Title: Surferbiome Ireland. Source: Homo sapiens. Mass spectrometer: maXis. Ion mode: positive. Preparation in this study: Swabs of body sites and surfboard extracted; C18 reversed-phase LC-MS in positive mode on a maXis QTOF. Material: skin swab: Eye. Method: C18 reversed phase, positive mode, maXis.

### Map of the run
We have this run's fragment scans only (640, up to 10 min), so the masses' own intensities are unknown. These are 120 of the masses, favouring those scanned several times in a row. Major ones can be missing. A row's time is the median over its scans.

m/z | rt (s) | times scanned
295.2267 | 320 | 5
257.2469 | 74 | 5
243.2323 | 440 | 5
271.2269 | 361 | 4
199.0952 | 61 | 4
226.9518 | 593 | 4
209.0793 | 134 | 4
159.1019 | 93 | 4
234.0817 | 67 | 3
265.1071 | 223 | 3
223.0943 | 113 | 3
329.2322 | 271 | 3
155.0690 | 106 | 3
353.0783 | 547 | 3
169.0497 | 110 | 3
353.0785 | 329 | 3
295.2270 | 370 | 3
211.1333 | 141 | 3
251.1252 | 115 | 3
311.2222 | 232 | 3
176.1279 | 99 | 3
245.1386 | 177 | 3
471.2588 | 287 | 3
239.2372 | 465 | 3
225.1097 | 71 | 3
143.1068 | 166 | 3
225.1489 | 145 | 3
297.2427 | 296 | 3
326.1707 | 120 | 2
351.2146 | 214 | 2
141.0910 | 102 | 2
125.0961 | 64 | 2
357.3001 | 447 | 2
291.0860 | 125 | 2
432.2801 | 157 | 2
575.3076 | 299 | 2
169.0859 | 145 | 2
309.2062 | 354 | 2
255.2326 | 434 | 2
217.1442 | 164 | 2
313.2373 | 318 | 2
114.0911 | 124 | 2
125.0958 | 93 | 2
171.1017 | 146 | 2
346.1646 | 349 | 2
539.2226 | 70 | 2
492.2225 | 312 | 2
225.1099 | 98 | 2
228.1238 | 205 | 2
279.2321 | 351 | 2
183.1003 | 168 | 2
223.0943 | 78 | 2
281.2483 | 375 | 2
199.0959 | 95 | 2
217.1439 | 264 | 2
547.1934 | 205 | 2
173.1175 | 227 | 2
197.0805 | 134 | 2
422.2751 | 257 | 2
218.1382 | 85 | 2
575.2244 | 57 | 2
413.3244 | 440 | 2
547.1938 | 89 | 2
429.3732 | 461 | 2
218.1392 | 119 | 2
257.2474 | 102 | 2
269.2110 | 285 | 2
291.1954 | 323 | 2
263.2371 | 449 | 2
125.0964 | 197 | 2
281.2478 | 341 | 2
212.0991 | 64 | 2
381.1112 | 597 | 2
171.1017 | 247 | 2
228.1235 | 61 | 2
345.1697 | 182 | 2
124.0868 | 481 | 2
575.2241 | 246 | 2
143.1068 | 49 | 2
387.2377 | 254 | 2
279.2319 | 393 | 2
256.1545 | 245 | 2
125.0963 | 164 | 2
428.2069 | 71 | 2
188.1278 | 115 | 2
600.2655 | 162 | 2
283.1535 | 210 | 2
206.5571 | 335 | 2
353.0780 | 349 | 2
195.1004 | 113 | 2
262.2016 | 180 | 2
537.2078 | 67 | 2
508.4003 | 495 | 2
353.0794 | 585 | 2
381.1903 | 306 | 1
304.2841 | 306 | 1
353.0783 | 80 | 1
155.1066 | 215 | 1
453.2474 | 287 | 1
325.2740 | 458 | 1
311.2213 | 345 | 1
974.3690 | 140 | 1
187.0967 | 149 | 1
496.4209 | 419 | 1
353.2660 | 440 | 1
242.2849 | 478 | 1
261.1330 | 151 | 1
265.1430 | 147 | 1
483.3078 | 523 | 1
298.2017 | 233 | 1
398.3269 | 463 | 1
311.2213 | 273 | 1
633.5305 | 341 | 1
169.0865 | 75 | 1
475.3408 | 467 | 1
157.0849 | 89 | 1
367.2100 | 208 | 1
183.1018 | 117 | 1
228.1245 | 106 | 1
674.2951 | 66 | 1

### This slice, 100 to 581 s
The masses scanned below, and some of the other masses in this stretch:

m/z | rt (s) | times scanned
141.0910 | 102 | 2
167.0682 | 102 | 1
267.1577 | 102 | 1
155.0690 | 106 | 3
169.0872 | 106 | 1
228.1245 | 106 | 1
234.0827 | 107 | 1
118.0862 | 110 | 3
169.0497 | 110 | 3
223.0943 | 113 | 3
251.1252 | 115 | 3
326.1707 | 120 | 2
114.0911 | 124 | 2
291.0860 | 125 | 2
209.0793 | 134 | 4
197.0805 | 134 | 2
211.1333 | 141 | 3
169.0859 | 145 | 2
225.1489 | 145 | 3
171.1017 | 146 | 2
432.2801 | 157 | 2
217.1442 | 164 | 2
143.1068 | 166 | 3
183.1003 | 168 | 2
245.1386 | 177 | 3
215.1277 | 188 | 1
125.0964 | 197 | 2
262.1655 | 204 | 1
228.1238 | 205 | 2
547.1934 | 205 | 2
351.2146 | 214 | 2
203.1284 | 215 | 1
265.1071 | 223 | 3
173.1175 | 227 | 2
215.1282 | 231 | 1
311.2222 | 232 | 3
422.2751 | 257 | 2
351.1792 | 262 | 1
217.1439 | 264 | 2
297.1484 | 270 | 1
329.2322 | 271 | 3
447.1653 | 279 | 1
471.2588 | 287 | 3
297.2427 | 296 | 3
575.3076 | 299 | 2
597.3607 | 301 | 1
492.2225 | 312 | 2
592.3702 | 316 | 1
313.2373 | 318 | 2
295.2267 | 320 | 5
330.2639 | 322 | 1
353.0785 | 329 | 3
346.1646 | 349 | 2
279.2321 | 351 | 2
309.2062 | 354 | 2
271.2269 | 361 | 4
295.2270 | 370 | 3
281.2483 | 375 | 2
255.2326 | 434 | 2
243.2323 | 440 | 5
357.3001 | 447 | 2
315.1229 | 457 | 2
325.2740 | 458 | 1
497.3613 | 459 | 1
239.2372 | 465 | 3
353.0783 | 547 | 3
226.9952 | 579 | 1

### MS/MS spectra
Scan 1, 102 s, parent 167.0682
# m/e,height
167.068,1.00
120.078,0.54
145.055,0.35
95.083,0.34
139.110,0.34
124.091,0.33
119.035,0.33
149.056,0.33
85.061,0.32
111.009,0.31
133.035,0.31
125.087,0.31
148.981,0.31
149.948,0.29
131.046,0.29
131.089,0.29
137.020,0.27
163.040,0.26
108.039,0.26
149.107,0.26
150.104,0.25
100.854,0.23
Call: Ion formula probably C7H12NaO3+. Some main peaks are unassigned, so the spectrum may be mixed.

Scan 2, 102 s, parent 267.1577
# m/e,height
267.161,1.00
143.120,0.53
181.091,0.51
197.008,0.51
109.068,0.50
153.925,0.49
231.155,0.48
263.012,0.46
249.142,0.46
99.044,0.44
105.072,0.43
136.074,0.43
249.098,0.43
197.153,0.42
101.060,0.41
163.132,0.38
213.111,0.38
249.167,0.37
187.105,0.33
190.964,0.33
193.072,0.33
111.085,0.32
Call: Ion formula probably C15H23O4+. A better scan would help confirm this. Some main peaks are unassigned, so the spectrum may be mixed.

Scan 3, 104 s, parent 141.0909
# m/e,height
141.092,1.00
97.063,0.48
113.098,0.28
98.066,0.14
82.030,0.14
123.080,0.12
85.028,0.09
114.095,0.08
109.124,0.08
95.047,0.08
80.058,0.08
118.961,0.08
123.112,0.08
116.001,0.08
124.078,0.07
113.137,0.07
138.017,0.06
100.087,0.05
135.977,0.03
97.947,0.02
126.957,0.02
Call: Ion formula probably C8H13O2+.

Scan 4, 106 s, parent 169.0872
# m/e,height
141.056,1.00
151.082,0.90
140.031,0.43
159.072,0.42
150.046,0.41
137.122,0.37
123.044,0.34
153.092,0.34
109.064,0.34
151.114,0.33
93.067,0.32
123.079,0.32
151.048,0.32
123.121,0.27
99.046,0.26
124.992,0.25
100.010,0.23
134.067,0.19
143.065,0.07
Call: Composition C9H13O3+; not identified further. A better scan would help confirm this.

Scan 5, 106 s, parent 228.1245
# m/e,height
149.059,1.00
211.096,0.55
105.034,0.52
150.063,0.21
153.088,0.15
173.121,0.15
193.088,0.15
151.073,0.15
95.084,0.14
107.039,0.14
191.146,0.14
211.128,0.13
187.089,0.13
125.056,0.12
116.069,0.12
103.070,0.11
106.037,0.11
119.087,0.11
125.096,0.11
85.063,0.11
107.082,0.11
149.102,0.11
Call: Ion formula probably C11H18NO4+.

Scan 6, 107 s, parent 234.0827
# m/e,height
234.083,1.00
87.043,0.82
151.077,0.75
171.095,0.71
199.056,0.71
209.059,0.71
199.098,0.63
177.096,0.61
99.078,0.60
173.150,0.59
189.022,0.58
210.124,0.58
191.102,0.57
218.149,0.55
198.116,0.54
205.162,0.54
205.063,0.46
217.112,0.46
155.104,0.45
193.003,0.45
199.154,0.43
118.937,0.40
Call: By mass alone: 87.043 C4H7O2+. No formula scored well. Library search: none.

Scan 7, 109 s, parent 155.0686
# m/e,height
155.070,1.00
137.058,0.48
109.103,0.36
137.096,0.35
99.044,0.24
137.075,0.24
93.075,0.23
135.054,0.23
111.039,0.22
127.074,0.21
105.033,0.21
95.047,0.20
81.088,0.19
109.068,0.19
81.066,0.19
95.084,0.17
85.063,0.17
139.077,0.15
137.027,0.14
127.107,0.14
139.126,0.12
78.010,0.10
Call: Neutral losses: H2O to 137.058, CO to 127.074, C2H4O2 to 95.047. No formula scored well. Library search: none.

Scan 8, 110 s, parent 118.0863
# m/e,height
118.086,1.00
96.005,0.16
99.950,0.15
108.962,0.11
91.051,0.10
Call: Ion formula probably C5H12NO2+.

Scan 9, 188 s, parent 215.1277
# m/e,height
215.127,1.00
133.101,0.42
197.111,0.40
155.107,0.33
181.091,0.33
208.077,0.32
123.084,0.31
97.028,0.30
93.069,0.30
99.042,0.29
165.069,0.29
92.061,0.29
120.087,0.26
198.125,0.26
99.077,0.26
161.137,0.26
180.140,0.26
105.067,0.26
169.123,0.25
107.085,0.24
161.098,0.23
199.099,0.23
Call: Ion formula probably C11H19O4+. Some main peaks are unassigned, so the spectrum may be mixed.

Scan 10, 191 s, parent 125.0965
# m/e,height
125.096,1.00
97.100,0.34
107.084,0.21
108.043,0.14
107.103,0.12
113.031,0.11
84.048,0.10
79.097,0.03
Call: Composition C8H13O+; not identified further. Confidence 0.90.
Candidates for C8H12O [M+H]+, with the chance of each: 16% 2,3,5-trimethylcyclopent-3-en-1-one, CC1=CC(C)C(=O)C1C | 9% 2,3,4-trimethylcyclopent-2-en-1-one, CC1=C(C)C(C)CC1=O | 4% octa-4,5,7-trien-3-ol, C=CC=C=CC(O)CC | 71% something else
Peaks: 125.096 precursor | 107.084 C8H11+ (H2O lost) | 97.100 C7H13+ (CO lost)

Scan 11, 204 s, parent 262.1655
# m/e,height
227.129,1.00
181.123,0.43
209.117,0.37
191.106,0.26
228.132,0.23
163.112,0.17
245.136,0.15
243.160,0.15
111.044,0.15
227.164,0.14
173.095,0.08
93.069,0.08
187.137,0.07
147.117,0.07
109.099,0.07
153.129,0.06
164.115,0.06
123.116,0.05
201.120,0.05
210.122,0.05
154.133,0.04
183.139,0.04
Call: Likely formula C12H20O5 ([M+NH4]+, ion C12H24NO5+). Confidence 0.94.
Peaks: 227.129 C12H19O4+ (H2O + NH3 lost) | 209.117 C12H17O3+ (2 H2O + NH3 lost) | 191.106 C12H15O2+ | 181.123 C11H17O2+ | 173.095 C12H13O+ | 163.112 C11H15O+ | 147.117 C11H15+ | 123.116 C9H15+ | 111.044 C6H7O2+ | 93.069 C7H9+

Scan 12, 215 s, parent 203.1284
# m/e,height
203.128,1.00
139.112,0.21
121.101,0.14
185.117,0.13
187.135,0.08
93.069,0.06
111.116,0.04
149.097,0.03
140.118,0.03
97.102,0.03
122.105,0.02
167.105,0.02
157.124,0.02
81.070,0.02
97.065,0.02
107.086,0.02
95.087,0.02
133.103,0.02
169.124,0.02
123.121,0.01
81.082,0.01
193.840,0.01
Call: Likely formula C10H18O4 ([M+H]+, ion C10H19O4+). Confidence 0.96. Likely class: Fatty Acyls.
Candidates for C10H18O4 [M+H]+, with the chance of each: 49% Sebacic acid, O=C(O)CCCCCCCCC(=O)O | 51% something else
Peaks: 203.128 precursor | 185.117 C10H17O3+ (H2O lost) | 139.112 C9H15O+ (CH2O2 + H2O lost) | 121.101 C9H13+ | 107.086 C8H11+ | 97.102 C7H13+ | 97.065 C6H9O+ | 93.069 C7H9+ | 81.070 C6H9+

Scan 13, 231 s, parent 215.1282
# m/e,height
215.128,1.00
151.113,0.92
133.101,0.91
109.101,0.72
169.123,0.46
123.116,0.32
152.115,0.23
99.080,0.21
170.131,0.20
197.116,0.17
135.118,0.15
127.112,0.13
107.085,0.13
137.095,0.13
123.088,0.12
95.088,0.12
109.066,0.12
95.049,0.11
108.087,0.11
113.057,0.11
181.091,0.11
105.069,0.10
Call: Likely formula C11H18O4 ([M+H]+, ion C11H19O4+). Confidence 0.88.
Peaks: 215.128 precursor | 197.116 C11H17O3+ (H2O lost) | 169.123 C10H17O2+ (CH2O2 lost) | 151.113 C10H15O+ (CH2O2 + H2O lost) | 137.095 C9H13O+ (C2H6O3 lost) | 133.101 C10H13+ | 127.112 C8H15O+ (C3H4O3 lost) | 123.116 C9H15+ (C2H4O4 lost) | 109.101 C8H13+ | 107.085 C8H11+ | 105.069 C8H9+ | 99.080 C6H11O+ | 95.049 C6H7O+

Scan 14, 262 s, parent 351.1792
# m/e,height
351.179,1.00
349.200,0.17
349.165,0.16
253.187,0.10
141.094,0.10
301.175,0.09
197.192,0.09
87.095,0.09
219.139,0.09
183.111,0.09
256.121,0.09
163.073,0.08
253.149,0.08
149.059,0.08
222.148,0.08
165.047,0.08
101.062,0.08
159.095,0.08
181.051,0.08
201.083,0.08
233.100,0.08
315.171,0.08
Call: Ion formula probably C19H27O6+. The call may need more than this one scan.

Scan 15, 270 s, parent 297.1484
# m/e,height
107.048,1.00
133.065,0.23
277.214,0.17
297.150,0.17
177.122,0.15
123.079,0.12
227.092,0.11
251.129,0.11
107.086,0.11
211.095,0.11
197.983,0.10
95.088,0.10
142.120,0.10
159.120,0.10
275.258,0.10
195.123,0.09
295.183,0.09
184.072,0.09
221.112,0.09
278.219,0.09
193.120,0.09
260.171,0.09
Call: Composition C19H21O3+; not identified further. A better scan would help confirm this. Confidence 0.96.
Peaks: 297.150 precursor | 133.065 C9H9O+ | 107.086 C8H11+ | 107.048 C7H7O+

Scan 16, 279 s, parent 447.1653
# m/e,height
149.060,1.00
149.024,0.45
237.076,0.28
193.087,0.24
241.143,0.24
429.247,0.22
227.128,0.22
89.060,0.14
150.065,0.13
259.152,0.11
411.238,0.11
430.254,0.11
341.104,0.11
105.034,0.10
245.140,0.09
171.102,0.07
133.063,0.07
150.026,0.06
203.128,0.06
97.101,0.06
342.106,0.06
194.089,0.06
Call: Likely formula C23H26O9 ([M+H]+, ion C23H27O9+). Confidence 0.90. Likely class: Benzene and substituted derivatives.
Candidates for C23H26O9 [M+H]+, with the chance of each: 22% O=C(OCCOCCOC(=O)c1ccccc1C(=O)OCCOCCO)c1ccccc1 (in silico) | 78% something else
Peaks: 341.104 C19H17O6+ | 245.140 C12H21O5+ | 241.143 C13H21O4+ | 237.076 C12H13O5+ | 227.128 C12H19O4+ | 203.128 C10H19O4+ | 171.102 C9H15O3+ | 149.060 C9H9O2+ | 149.024 C8H5O3+ | 105.034 C7H5O+ | 97.101 C7H13+ | 89.060 C4H9O2+

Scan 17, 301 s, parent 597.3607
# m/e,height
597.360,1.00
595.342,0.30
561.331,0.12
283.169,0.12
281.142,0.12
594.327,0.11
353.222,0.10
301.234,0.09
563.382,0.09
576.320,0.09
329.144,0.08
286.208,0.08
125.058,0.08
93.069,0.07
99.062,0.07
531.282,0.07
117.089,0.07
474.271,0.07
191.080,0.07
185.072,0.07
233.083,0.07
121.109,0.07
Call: By mass alone: 93.069 C7H9+. No formula scored well. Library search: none.

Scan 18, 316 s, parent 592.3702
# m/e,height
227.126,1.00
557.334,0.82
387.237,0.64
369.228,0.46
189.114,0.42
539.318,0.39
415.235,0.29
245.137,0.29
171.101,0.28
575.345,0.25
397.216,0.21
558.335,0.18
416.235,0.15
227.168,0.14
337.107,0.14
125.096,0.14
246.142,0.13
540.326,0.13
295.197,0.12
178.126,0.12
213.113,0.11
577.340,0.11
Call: Composition C29H54NO11+; not identified further. Confidence 0.96.
Peaks: 575.345 C29H51O11+ (NH3 lost) | 557.334 C29H49O10+ (H2O + NH3 lost) | 540.326 C29H48O9+• | 539.318 C29H47O9+ (2 H2O + NH3 lost) | 415.235 C21H35O8+ | 387.237 C20H35O7+ | 369.228 C20H33O6+ | 245.137 C12H21O5+ | 227.126 C12H19O4+ | 213.113 C11H17O4+ | 189.114 C12H15NO+• | 171.101 C9H15O3+ | 125.096 C8H13O+

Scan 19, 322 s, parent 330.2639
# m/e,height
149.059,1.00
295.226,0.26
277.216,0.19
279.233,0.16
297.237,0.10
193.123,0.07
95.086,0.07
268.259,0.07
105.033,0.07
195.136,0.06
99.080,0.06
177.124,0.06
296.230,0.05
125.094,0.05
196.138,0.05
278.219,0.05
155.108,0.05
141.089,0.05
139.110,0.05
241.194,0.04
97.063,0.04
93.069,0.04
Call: Composition C18H36NO4+; not identified further. Confidence 0.96.
Peaks: 295.226 C18H31O3+ (H2O + NH3 lost) | 277.216 C18H29O2+ (2 H2O + NH3 lost) | 241.194 C18H25+ | 149.059 C9H9O2+ | 105.033 C7H5O+ | 99.080 C6H11O+ | 95.086 C7H11+

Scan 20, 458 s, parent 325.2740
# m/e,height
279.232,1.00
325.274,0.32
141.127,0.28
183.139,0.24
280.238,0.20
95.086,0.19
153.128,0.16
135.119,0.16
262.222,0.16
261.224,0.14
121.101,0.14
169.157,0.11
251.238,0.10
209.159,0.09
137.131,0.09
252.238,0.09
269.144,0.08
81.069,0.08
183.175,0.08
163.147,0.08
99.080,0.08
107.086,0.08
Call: Tentatively the lipid FA 18:2;O ethyl ester (C20H36O3, [M+H]+). Confidence 0.54.
Peaks: 325.274 precursor | 279.232 C18H31O2+ (C2H6O lost) | 251.238 C17H31O+ (C3H6O2 lost) | 183.175 C12H23O+ | 183.139 C11H19O2+ | 153.128 C10H17O+ | 141.127 C9H17O+ | 137.131 C10H17+ | 121.101 C9H13+ | 107.086 C8H11+ | 99.080 C6H11O+ | 95.086 C7H11+ | 81.069 C6H9+

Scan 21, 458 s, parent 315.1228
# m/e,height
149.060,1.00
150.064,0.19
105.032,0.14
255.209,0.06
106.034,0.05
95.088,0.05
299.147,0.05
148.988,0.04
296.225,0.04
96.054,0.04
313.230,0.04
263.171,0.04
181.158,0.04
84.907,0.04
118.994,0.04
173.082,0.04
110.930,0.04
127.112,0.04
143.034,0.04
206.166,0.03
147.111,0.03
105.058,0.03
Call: [M+H]+ of C18H18O5; probably Diethylene glycol dibenzoate, O=C(OCCOCCOC(=O)c1ccccc1)c1ccccc1 or a near isomer. Confidence 0.74.
Candidates for C18H18O5 [M+H]+, with the chance of each: 43% Diethylene glycol dibenzoate, O=C(OCCOCCOC(=O)c1ccccc1)c1ccccc1 | 57% something else
Peaks: 149.060 C9H9O2+

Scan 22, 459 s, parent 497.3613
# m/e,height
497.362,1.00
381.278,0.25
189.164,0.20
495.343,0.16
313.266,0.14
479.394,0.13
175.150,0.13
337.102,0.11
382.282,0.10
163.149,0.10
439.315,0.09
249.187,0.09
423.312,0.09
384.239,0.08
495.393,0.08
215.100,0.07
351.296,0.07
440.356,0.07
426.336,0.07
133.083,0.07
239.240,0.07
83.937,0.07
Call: Ion formula probably C30H50NaO4+. Another ion of the same compound would help confirm this.

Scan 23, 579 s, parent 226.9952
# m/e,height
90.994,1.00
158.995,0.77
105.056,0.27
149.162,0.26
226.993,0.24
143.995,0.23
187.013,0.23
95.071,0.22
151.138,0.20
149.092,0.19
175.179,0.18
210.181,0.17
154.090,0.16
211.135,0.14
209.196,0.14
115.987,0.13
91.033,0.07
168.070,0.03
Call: No formula scored well. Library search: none.

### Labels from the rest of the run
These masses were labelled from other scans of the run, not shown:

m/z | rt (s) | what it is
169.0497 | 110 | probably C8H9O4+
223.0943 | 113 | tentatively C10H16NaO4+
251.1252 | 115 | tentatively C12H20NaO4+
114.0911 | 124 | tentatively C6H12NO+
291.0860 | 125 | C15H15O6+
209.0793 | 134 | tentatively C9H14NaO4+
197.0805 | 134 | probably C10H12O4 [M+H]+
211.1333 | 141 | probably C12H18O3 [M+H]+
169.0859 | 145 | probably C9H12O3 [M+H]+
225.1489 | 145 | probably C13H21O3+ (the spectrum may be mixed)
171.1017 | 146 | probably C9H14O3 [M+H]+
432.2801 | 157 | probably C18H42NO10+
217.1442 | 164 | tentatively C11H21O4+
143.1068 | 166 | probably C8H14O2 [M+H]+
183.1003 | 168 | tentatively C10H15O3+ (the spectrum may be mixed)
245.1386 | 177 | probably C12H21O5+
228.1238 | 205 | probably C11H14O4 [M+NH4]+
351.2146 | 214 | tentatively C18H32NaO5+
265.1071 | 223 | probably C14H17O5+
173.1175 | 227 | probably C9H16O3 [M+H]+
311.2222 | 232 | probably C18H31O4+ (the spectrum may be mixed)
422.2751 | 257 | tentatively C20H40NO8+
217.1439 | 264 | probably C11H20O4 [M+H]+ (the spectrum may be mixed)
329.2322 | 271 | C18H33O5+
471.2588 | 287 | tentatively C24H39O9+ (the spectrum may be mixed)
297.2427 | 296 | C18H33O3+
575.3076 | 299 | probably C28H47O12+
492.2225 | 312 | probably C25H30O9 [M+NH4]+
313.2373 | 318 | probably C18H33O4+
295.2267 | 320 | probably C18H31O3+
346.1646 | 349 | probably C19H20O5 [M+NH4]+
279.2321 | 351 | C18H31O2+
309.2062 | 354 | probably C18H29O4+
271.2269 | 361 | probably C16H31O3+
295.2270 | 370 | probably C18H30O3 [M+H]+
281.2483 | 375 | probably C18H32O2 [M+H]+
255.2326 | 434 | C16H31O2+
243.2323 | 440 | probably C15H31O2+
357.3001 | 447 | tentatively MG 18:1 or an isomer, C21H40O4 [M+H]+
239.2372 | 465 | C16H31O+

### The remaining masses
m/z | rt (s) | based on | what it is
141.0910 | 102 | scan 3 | tentatively C8H13O2+
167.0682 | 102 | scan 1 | tentatively C7H12NaO3+ (the spectrum may be mixed)
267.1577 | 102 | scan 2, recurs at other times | tentatively C15H23O4+ (the spectrum may be mixed) (perhaps background, or a peak's tail)
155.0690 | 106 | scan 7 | unlabelled
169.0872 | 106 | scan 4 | probably C9H13O3+
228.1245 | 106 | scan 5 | tentatively C11H18NO4+
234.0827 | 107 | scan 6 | unlabelled
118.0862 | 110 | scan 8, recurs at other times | tentatively C5H12NO2+ (perhaps background, or a peak's tail)
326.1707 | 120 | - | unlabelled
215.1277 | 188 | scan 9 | tentatively C11H19O4+ (the spectrum may be mixed)
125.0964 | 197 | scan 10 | C8H13O+
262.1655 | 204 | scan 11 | probably C12H20O5 [M+NH4]+
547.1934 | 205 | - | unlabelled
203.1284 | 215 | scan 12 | probably C10H18O4 [M+H]+
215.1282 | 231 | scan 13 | probably C11H18O4 [M+H]+
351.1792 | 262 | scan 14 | tentatively C19H27O6+
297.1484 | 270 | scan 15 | probably C19H21O3+
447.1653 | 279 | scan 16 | probably C23H26O9 [M+H]+
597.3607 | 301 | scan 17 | unlabelled
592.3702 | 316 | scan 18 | C29H54NO11+
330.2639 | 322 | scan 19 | C18H36NO4+
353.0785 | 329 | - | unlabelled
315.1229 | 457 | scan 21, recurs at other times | likely Diethylene glycol dibenzoate or an isomer, C18H18O5 [M+H]+, usually a lab contaminant (perhaps background, or a peak's tail)
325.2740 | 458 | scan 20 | tentatively FA 18:2;O ethyl ester, C20H36O3 [M+H]+
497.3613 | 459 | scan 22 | tentatively C30H50NaO4+
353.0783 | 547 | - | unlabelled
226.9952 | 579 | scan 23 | unlabelled